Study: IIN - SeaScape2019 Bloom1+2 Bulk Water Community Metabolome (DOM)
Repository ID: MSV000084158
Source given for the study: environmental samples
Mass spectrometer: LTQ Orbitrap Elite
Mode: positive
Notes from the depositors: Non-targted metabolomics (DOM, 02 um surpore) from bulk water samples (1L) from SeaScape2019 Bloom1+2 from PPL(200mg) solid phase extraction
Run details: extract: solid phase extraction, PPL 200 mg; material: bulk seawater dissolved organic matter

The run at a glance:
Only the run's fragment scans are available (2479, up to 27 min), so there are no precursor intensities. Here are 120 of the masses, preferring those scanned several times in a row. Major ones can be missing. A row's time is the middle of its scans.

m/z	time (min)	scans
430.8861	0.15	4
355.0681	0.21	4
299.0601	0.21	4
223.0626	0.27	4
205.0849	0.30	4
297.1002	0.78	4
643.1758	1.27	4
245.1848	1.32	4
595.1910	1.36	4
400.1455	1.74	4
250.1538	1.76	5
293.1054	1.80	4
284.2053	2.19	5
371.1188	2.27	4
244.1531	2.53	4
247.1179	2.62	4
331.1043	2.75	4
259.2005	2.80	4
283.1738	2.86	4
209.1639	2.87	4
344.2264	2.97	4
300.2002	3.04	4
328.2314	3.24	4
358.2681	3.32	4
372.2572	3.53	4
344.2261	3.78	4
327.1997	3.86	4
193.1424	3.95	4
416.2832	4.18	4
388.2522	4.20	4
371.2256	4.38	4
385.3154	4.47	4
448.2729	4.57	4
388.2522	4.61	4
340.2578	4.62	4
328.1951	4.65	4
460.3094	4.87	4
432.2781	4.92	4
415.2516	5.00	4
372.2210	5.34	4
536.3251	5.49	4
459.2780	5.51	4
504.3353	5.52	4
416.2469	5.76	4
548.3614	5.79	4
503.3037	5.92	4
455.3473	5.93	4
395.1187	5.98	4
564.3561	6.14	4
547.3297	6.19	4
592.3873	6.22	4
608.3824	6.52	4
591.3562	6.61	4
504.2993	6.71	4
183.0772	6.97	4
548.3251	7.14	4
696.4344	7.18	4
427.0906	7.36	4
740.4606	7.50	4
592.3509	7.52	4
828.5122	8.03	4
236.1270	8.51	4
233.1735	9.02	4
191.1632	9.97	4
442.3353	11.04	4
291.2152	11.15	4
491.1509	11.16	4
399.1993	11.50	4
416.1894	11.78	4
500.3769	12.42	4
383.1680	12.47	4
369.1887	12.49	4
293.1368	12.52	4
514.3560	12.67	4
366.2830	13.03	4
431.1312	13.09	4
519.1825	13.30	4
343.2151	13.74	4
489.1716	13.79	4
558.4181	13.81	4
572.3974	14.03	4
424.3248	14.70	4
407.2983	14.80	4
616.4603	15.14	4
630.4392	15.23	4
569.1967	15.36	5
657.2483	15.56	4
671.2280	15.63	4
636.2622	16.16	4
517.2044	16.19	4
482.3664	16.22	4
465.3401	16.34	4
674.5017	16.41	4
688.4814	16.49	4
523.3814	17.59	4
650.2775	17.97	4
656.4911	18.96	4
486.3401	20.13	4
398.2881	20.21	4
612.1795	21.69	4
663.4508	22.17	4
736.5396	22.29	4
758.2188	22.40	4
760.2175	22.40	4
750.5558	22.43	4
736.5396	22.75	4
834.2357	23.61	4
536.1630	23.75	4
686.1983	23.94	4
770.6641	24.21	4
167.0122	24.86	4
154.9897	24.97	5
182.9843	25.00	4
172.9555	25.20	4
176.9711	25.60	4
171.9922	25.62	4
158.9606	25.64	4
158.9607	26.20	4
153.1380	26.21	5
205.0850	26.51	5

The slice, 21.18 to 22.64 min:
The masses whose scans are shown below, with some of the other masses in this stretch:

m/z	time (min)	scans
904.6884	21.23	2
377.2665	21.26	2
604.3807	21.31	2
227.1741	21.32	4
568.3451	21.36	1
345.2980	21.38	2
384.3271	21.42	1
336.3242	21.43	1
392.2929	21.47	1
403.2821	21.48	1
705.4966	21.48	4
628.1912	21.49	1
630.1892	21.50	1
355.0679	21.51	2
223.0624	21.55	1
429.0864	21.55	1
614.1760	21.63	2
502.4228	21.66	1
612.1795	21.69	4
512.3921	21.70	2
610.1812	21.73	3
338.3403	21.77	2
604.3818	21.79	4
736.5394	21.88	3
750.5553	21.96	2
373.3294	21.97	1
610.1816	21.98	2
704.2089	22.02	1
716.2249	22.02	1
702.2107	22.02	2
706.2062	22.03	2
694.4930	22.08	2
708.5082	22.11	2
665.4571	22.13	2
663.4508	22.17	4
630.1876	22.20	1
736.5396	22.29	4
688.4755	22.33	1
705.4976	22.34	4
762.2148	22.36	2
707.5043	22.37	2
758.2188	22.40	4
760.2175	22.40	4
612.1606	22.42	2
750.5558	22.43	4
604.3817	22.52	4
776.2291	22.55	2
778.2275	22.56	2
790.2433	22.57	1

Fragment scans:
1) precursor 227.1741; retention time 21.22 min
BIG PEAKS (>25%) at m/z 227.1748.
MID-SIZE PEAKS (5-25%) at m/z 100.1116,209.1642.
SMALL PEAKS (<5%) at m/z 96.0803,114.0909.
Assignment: Ion formula C12H23N2O2+; adduct and structure open.
Assigned peaks:
- 227.1748: C12H23N2O2+ (precursor)
- 209.1642: C12H21N2O+ (loss of H2O)
- 114.0909: C6H12NO+ (loss of C6H11NO)
- 100.1116: C6H14N+ (loss of C6H9NO2)
- 96.0803: C6H10N+ (loss of C6H13NO2)

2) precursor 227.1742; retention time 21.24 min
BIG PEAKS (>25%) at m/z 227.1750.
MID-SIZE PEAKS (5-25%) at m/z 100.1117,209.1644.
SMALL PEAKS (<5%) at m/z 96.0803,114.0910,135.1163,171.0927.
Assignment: Ion C12H23N2O2+, likely [M+H]+ of C12H22N2O2; structure open.
Possible structures for C12H22N2O2 [M+H]+ (probability):
- 1,8-diazacyclotetradeca-7,14-diene-7,14-diol, OC1=NCCCCCC(O)=NCCCCC1: 0.40
- 1,8-diazacyclotetradecane-2,7-dione, O=C1CCCCC(=O)NCCCCCCN1: 0.11
- 6-(3,4,5,6-tetrahydro-2H-azepin-7-ylamino)hexanoic acid, O=C(O)CCCCCNC1=NCCCCC1: 0.06
- none of these: 0.43
Assigned peaks:
- 227.1750: C12H23N2O2+ (precursor)
- 209.1644: C12H21N2O+ (loss of H2O)
- 135.1163: C10H15+ (loss of C2H8N2O2)
- 114.0910: C6H12NO+ (loss of C6H11NO)
- 100.1117: C6H14N+ (loss of C6H9NO2)
- 96.0803: C6H10N+ (loss of C6H13NO2)

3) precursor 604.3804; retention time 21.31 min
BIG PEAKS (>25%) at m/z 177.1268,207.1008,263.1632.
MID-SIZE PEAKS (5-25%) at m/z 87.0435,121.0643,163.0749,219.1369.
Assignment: Likely Cc1cc(CCC(=O)OCCOCCOCCOC(=O)CCc2cc(C)c(O)c(C(C)(C)C)c2)cc(C(C)(C)C)c1O (C34H50O8, [M+NH4]+).
Possible structures for C34H50O8 [M+NH4]+ (probability):
- Cc1cc(CCC(=O)OCCOCCOCCOC(=O)CCc2cc(C)c(O)c(C(C)(C)C)c2)cc(C(C)(C)C)c1O: 0.84
- none of these: 0.16
Assigned peaks:
- 263.1632: C16H23O3+ (*CCOC(=O)CCc1cc(C)c(O)c(C(C)(C)C)c1)
- 219.1369: C14H19O2+ (*C(=O)CCc1cc(C)c(O)c(C(C)(C)C)c1)
- 207.1008: C12H15O3+
- 177.1268: C12H17O+ (*Cc1cc(C)c(O)c(C(C)(C)C)c1)
- 163.0749: C10H11O2+
- 121.0643: C8H9O+
- 87.0435: C4H7O2+

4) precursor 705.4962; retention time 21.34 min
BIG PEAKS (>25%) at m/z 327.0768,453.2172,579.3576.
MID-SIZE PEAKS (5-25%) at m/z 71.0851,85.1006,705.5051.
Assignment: Ion formula probably C45H70O4P+.
Possible structures for C45H69O4P [M+H]+ (probability):
- tris(2-nonylphenyl) phosphate, CCCCCCCCCc1ccccc1OP(=O)(Oc1ccccc1CCCCCCCCC)Oc1ccccc1CCCCCCCCC: 0.09
- tris[2-(7-methyloctyl)phenyl] phosphate, CC(C)CCCCCCc1ccccc1OP(=O)(Oc1ccccc1CCCCCCC(C)C)Oc1ccccc1CCCCCCC(C)C: 0.07
- tris(4-nonylphenyl) phosphate, CCCCCCCCCc1ccc(OP(=O)(Oc2ccc(CCCCCCCCC)cc2)Oc2ccc(CCCCCCCCC)cc2)cc1: 0.07
- CCCCCCC(C)(C)c1ccc(OP(=O)(Oc2ccc(C(C)(C)CCCCCC)cc2)Oc2ccc(C(C)(C)CCCCCC)cc2)cc1 (in silico): 0.04
- none of these: 0.73
Assigned peaks:
- 705.5051: C45H70O4P+ (precursor)
- 579.3576: C36H52O4P+ (loss of C9H18)
- 453.2172: C27H34O4P+
- 327.0768: C18H16O4P+
- 85.1006: C6H13+
- 71.0851: C5H11+

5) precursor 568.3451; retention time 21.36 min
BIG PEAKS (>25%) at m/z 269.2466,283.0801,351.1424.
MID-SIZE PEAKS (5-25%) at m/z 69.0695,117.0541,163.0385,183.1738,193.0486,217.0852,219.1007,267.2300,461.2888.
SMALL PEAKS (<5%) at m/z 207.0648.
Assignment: Ion C30H50NO9+, likely [M+NH4]+ of C30H46O9; structure open.
Assigned peaks:
- 461.2888: C27H41O6+ (loss of C3H9NO3)
- 351.1424: C18H23O7+
- 283.0801: C13H15O7+
- 269.2466: C17H33O2+
- 219.1007: C13H15O3+
- 217.0852: C13H13O3+
- 207.0648: C11H11O4+
- 193.0486: C10H9O4+
- 183.1738: C12H23O+
- 163.0385: C9H7O3+
- 117.0541: C5H9O3+
- 69.0695: C5H9+

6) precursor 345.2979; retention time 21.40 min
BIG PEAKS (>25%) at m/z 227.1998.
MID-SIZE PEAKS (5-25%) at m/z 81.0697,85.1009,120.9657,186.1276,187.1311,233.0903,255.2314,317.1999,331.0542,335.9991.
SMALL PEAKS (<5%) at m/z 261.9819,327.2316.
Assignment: Ion C20H41O4+, likely [M+H]+ of C20H40O4; structure open.
Possible structures for C20H40O4 [M+H]+ (probability):
- 2-(2-butoxyethoxy)ethyl dodecanoate, CCCCCCCCCCCC(=O)OCCOCCOCCCC: 0.37
- 8-methylnonyl 4-(2-butoxyethoxy)butanoate, CCCCOCCOCCCC(=O)OCCCCCCCC(C)C: 0.07
- 3,5-dimethyl-1,1-bis(2-methylpentan-2-ylperoxy)cyclohexane, CCCC(C)(C)OOC1(OOC(C)(C)CCC)CC(C)CC(C)C1: 0.07
- none of these: 0.49
Assigned peaks:
- 255.2314: C16H31O2+ (loss of C4H10O2)
- 227.1998: C14H27O2+ (loss of C6H14O2)
- 85.1009: C6H13+
- 81.0697: C6H9+

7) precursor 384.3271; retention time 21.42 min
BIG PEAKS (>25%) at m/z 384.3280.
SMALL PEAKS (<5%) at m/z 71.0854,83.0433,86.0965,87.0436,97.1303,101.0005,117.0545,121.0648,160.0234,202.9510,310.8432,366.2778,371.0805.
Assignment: Fragments with one fitting formula: 121.0648 C8H9O+, 117.0545 C5H9O3+, 87.0436 C4H7O2+, 86.0965 C5H12N+, 71.0854 C5H11+.

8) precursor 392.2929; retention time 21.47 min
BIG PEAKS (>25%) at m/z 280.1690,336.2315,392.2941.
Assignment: Ion C27H38NO+, likely [M+H]+ of C27H37NO; structure open.
Assigned peaks:
- 392.2941: C27H38NO+ (precursor)
- 336.2315: C23H30NO+ (loss of C4H8)
- 280.1690: C19H22NO+ (loss of C8H16)

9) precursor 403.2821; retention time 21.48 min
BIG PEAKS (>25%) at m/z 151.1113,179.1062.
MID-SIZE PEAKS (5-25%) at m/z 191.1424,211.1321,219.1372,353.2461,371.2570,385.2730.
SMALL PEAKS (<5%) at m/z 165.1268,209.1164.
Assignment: Ion formula C25H39O4+; adduct and structure open.
Assigned peaks:
- 385.2730: C25H37O3+ (loss of H2O)
- 371.2570: C24H35O3+ (loss of CH4O)
- 353.2461: C24H33O2+
- 219.1372: C14H19O2+ (loss of C11H20O2)
- 211.1321: C12H19O3+ (loss of C13H20O)
- 209.1164: C12H17O3+ (loss of C13H22O)
- 191.1424: C13H19O+
- 179.1062: C11H15O2+
- 165.1268: C11H17O+
- 151.1113: C10H15O+

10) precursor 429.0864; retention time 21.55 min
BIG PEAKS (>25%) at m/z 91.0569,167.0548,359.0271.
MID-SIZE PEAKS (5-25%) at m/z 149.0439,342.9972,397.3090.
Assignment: Reads as siloxane background ion.

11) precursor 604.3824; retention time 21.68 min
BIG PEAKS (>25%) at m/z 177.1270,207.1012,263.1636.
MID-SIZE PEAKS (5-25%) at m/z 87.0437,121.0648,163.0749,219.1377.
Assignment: Likely Cc1cc(CCC(=O)OCCOCCOCCOC(=O)CCc2cc(C)c(O)c(C(C)(C)C)c2)cc(C(C)(C)C)c1O (C34H50O8, [M+NH4]+).
Possible structures for C34H50O8 [M+NH4]+ (probability):
- Cc1cc(CCC(=O)OCCOCCOCCOC(=O)CCc2cc(C)c(O)c(C(C)(C)C)c2)cc(C(C)(C)C)c1O: 0.83
- none of these: 0.17
Assigned peaks:
- 263.1636: C16H23O3+ (*CCOC(=O)CCc1cc(C)c(O)c(C(C)(C)C)c1)
- 219.1377: C14H19O2+ (*C(=O)CCc1cc(C)c(O)c(C(C)(C)C)c1)
- 207.1012: C12H15O3+
- 177.1270: C12H17O+ (*Cc1cc(C)c(O)c(C(C)(C)C)c1)
- 163.0749: C10H11O2+
- 121.0648: C8H9O+
- 87.0437: C4H7O2+

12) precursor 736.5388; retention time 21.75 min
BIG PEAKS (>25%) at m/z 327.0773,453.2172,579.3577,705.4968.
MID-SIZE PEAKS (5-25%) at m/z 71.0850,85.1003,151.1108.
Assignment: Precursor loses CH5N to 705.4968. Fragments with one fitting formula: 151.1108 C10H15O+, 71.0850 C5H11+.

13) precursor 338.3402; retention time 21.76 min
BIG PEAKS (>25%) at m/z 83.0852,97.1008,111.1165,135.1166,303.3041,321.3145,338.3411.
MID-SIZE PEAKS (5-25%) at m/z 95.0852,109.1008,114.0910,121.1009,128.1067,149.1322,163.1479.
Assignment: Ion C22H44NO+, likely [M+H]+ of C22H43NO; structure open.
Assigned peaks:
- 338.3411: C22H44NO+ (precursor)
- 321.3145: C22H41O+ (loss of NH3)
- 303.3041: C22H39+ (loss of H2O + NH3)
- 163.1479: C12H19+
- 149.1322: C11H17+
- 135.1166: C10H15+
- 128.1067: C7H14NO+
- 121.1009: C9H13+
- 114.0910: C6H12NO+
- 111.1165: C8H15+
- 109.1008: C8H13+
- 97.1008: C7H13+
- 95.0852: C7H11+
- 83.0852: C6H11+

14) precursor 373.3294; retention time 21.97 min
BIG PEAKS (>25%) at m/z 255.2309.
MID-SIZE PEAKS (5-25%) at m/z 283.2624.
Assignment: Ion formula C22H45O4+; adduct and structure open.
Possible structures for C22H44O4 [M+H]+ (probability):
- 2-(2-butoxyethoxy)ethyl tetradecanoate, CCCCCCCCCCCCCC(=O)OCCOCCOCCCC: 0.17
- COC(C)(C)CCOC(C)(C)CCOC(=O)C(C)(C)CC(C)(C)C(C)C: 0.08
- 2-(2-hydroxyethoxy)ethyl octadecanoate, CCCCCCCCCCCCCCCCCC(=O)OCCOCCO: 0.04
- none of these: 0.71
Assigned peaks:
- 283.2624: C18H35O2+ (loss of C4H10O2)
- 255.2309: C16H31O2+ (loss of C6H14O2)

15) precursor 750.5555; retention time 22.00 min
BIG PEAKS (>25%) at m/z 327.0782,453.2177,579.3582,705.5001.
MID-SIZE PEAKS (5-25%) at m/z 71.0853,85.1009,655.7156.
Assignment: Precursor loses C2H7N to 705.5001. Fragments with one fitting formula: 85.1009 C6H13+, 71.0853 C5H11+.

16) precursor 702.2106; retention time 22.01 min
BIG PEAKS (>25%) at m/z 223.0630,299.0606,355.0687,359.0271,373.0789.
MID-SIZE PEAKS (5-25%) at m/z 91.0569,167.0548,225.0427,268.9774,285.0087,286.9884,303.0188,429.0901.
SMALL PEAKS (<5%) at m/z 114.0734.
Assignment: Reads as siloxane background ion.

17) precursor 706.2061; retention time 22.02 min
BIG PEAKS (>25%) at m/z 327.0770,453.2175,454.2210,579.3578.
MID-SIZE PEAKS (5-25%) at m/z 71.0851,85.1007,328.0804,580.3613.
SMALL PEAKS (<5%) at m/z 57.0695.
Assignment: Fragments with one fitting formula: 85.1007 C6H13+, 71.0851 C5H11+.

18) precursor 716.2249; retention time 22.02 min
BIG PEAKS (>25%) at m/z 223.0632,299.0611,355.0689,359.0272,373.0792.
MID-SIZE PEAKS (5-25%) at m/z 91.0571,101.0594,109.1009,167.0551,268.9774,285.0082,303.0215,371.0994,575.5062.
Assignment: Reads as siloxane background ion.

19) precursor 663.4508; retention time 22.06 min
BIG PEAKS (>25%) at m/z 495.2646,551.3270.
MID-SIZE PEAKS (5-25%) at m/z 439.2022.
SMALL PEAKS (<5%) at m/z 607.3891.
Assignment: Neutral formula C42H63O4P ([M+H]+); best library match Tris(2,4-di-tert-butylphenyl)phosphate, SMILES CC(C)(C)c1ccc(OP(=O)(Oc2ccc(C(C)(C)C)cc2C(C)(C)C)Oc2ccc(C(C)(C)C)cc2C(C)(C)C)c(C(C)(C)C)c1.
Assigned peaks:
- 607.3891: C38H56O4P+ (loss of C4H8)
- 551.3270: C34H48O4P+ (loss of C8H16)
- 495.2646: C30H40O4P+ (loss of C12H24)
- 439.2022: C26H32O4P+

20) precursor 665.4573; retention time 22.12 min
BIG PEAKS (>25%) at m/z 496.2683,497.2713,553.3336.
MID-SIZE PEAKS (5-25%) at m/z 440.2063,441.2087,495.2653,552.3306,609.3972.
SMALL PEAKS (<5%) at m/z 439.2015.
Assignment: Ion formula probably C42H64O4P+. What was isolated is the M+2 isotope of that ion.

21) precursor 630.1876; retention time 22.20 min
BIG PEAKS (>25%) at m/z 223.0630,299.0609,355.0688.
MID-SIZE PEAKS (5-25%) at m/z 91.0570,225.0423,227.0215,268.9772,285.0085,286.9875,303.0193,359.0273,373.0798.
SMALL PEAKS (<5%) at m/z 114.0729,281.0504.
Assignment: Reads as siloxane background ion.

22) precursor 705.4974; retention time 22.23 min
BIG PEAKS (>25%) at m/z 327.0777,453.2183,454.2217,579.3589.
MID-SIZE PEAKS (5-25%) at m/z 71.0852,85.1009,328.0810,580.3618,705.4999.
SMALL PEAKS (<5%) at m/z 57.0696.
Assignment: Ion C45H70O4P+, likely [M+H]+ of C45H69O4P; structure open.
Possible structures for C45H69O4P [M+H]+ (probability):
- tris(4-nonylphenyl) phosphate, CCCCCCCCCc1ccc(OP(=O)(Oc2ccc(CCCCCCCCC)cc2)Oc2ccc(CCCCCCCCC)cc2)cc1: 0.09
- tris(2-nonylphenyl) phosphate, CCCCCCCCCc1ccccc1OP(=O)(Oc1ccccc1CCCCCCCCC)Oc1ccccc1CCCCCCCCC: 0.08
- tris[2-(7-methyloctyl)phenyl] phosphate, CC(C)CCCCCCc1ccccc1OP(=O)(Oc1ccccc1CCCCCCC(C)C)Oc1ccccc1CCCCCCC(C)C: 0.04
- none of these: 0.79
Assigned peaks:
- 705.4999: C45H70O4P+ (precursor)
- 579.3589: C36H52O4P+ (loss of C9H18)
- 453.2183: C27H34O4P+
- 327.0777: C18H16O4P+
- 85.1009: C6H13+
- 71.0852: C5H11+
- 57.0696: C4H9+

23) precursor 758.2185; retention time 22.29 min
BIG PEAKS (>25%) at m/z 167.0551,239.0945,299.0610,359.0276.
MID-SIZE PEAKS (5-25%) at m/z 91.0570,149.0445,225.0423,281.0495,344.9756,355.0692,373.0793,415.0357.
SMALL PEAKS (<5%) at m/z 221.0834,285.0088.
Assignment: Reads as siloxane background ion.

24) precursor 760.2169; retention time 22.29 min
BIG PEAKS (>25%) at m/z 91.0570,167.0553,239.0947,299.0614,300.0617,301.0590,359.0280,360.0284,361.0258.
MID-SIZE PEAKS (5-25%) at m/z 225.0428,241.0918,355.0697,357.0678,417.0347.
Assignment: Reads as siloxane background ion.

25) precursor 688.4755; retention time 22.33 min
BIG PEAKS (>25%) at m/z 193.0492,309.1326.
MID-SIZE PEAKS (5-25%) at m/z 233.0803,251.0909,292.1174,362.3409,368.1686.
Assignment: Candidate ion formulas, none certain: C40H66NO8+, score 0.90. The first would be C40H65NO8 as [M+H]+. Assuming C40H66NO8+: fragments: 368.1686 C18H26NO7+, 362.3409 C24H44NO+, 309.1326 C16H21O6+, 292.1174 C15H18NO5+, 251.0909 C13H15O5+, 233.0803 C13H13O4+, 193.0492 C10H9O4+.

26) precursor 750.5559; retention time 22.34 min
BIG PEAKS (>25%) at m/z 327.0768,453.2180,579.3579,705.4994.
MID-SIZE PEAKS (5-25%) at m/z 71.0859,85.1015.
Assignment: Precursor loses C2H7N to 705.4994. Fragments with one fitting formula: 71.0859 C5H11+.

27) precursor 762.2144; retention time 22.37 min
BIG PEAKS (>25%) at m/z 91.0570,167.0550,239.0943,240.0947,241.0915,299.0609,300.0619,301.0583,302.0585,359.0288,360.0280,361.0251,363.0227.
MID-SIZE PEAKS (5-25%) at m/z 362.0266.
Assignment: Unknown.

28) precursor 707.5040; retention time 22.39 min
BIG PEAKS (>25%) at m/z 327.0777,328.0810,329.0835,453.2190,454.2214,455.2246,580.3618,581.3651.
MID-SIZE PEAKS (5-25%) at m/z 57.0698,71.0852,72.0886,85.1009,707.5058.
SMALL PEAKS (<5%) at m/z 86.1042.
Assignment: Ion formula probably C45H70O4P+. What was isolated is the M+2 isotope of that ion.

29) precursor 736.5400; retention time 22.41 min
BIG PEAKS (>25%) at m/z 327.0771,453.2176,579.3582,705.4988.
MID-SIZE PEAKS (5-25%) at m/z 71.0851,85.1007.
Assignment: Ion formula probably C46H75NO4P+. This ion alone may not settle the call.
Assigned peaks:
- 705.4988: C45H70O4P+ (loss of CH5N)
- 579.3582: C36H52O4P+ (loss of C10H23N)
- 453.2176: C27H34O4P+
- 327.0771: C18H16O4P+
- 85.1007: C6H13+
- 71.0851: C5H11+

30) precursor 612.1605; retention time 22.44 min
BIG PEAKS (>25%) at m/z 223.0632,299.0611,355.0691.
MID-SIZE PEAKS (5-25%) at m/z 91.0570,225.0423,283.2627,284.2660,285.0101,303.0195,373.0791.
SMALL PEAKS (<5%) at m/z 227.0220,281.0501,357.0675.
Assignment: Reads as siloxane background ion.

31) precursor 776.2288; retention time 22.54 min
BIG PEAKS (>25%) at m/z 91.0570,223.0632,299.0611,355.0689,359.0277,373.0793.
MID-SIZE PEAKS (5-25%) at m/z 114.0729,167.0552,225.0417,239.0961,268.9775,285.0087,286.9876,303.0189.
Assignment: Reads as siloxane background ion.

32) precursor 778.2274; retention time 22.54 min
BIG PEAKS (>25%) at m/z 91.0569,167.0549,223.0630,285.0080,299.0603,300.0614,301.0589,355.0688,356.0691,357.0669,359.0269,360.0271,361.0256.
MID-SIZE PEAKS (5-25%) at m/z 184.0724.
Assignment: Reads as siloxane background ion.

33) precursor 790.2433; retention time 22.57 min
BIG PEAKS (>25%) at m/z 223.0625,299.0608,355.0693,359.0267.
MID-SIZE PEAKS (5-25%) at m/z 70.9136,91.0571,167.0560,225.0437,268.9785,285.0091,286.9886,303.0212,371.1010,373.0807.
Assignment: Reads as siloxane background ion.

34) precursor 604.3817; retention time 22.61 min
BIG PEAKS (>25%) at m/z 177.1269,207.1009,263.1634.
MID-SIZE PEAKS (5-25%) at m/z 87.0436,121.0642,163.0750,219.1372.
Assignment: Likely Cc1cc(CCC(=O)OCCOCCOCCOC(=O)CCc2cc(C)c(O)c(C(C)(C)C)c2)cc(C(C)(C)C)c1O (C34H50O8, [M+NH4]+).
Possible structures for C34H50O8 [M+NH4]+ (probability):
- Cc1cc(CCC(=O)OCCOCCOCCOC(=O)CCc2cc(C)c(O)c(C(C)(C)C)c2)cc(C(C)(C)C)c1O: 0.85
- none of these: 0.15
Assigned peaks:
- 263.1634: C16H23O3+ (*CCOC(=O)CCc1cc(C)c(O)c(C(C)(C)C)c1)
- 219.1372: C14H19O2+ (*C(=O)CCc1cc(C)c(O)c(C(C)(C)C)c1)
- 207.1009: C12H15O3+
- 177.1269: C12H17O+ (*Cc1cc(C)c(O)c(C(C)(C)C)c1)
- 163.0750: C10H11O2+
- 121.0642: C8H9O+
- 87.0436: C4H7O2+

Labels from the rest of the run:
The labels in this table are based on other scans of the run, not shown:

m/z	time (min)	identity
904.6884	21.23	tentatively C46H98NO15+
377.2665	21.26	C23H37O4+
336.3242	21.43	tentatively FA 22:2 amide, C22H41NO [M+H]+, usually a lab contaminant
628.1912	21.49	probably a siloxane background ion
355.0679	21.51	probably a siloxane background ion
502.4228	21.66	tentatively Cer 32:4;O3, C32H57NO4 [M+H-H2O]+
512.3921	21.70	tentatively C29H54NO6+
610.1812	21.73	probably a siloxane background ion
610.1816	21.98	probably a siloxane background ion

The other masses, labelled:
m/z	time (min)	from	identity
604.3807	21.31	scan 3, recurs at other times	likely Cc1cc(CCC(=O)OCCOCCOCCOC(=O)CCc2cc(C)c(O)c(C(C)(C)C)c2)cc(C(C)(C)C)c1O, C34H50O8 [M+NH4]+, usually a lab contaminant (perhaps background, or a peak's tail)
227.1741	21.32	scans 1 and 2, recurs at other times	probably C12H22N2O2 [M+H]+ (perhaps background, or a peak's tail)
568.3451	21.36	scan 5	probably C30H46O9 [M+NH4]+
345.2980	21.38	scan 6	probably C20H40O4 [M+H]+
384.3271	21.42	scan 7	not assigned
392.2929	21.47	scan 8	probably C27H37NO [M+H]+
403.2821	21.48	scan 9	C25H39O4+
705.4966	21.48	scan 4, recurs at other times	tentatively C45H70O4P+ (perhaps background, or a peak's tail)
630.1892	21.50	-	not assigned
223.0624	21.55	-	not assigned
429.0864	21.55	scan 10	probably a siloxane background ion
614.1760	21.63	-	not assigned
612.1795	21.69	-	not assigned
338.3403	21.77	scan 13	probably C22H43NO [M+H]+
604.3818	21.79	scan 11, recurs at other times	likely Cc1cc(CCC(=O)OCCOCCOCCOC(=O)CCc2cc(C)c(O)c(C(C)(C)C)c2)cc(C(C)(C)C)c1O, C34H50O8 [M+NH4]+, usually a lab contaminant (perhaps background, or a peak's tail)
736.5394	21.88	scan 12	not assigned
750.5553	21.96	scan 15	not assigned
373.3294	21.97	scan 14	C22H45O4+
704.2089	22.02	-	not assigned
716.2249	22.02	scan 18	probably a siloxane background ion
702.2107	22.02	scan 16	probably a siloxane background ion
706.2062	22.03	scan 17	not assigned
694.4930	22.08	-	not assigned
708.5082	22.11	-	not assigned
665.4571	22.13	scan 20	perhaps an isotope peak of C42H64O4P+
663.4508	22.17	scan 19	putatively Tris(2,4-di-tert-butylphenyl)phosphate, C42H63O4P [M+H]+, usually a lab contaminant
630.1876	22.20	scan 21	probably a siloxane background ion
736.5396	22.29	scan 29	tentatively C46H75NO4P+
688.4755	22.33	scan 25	not assigned
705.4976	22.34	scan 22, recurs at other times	probably C45H69O4P [M+H]+ (perhaps background, or a peak's tail)
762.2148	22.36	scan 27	not assigned
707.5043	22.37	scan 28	perhaps an isotope peak of C45H70O4P+
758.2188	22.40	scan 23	probably a siloxane background ion
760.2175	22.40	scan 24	probably a siloxane background ion
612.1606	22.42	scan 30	probably a siloxane background ion
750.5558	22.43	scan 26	not assigned
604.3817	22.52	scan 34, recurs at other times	likely Cc1cc(CCC(=O)OCCOCCOCCOC(=O)CCc2cc(C)c(O)c(C(C)(C)C)c2)cc(C(C)(C)C)c1O, C34H50O8 [M+NH4]+, usually a lab contaminant (perhaps background, or a peak's tail)
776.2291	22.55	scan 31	probably a siloxane background ion
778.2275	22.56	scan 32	probably a siloxane background ion
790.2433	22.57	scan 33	probably a siloxane background ion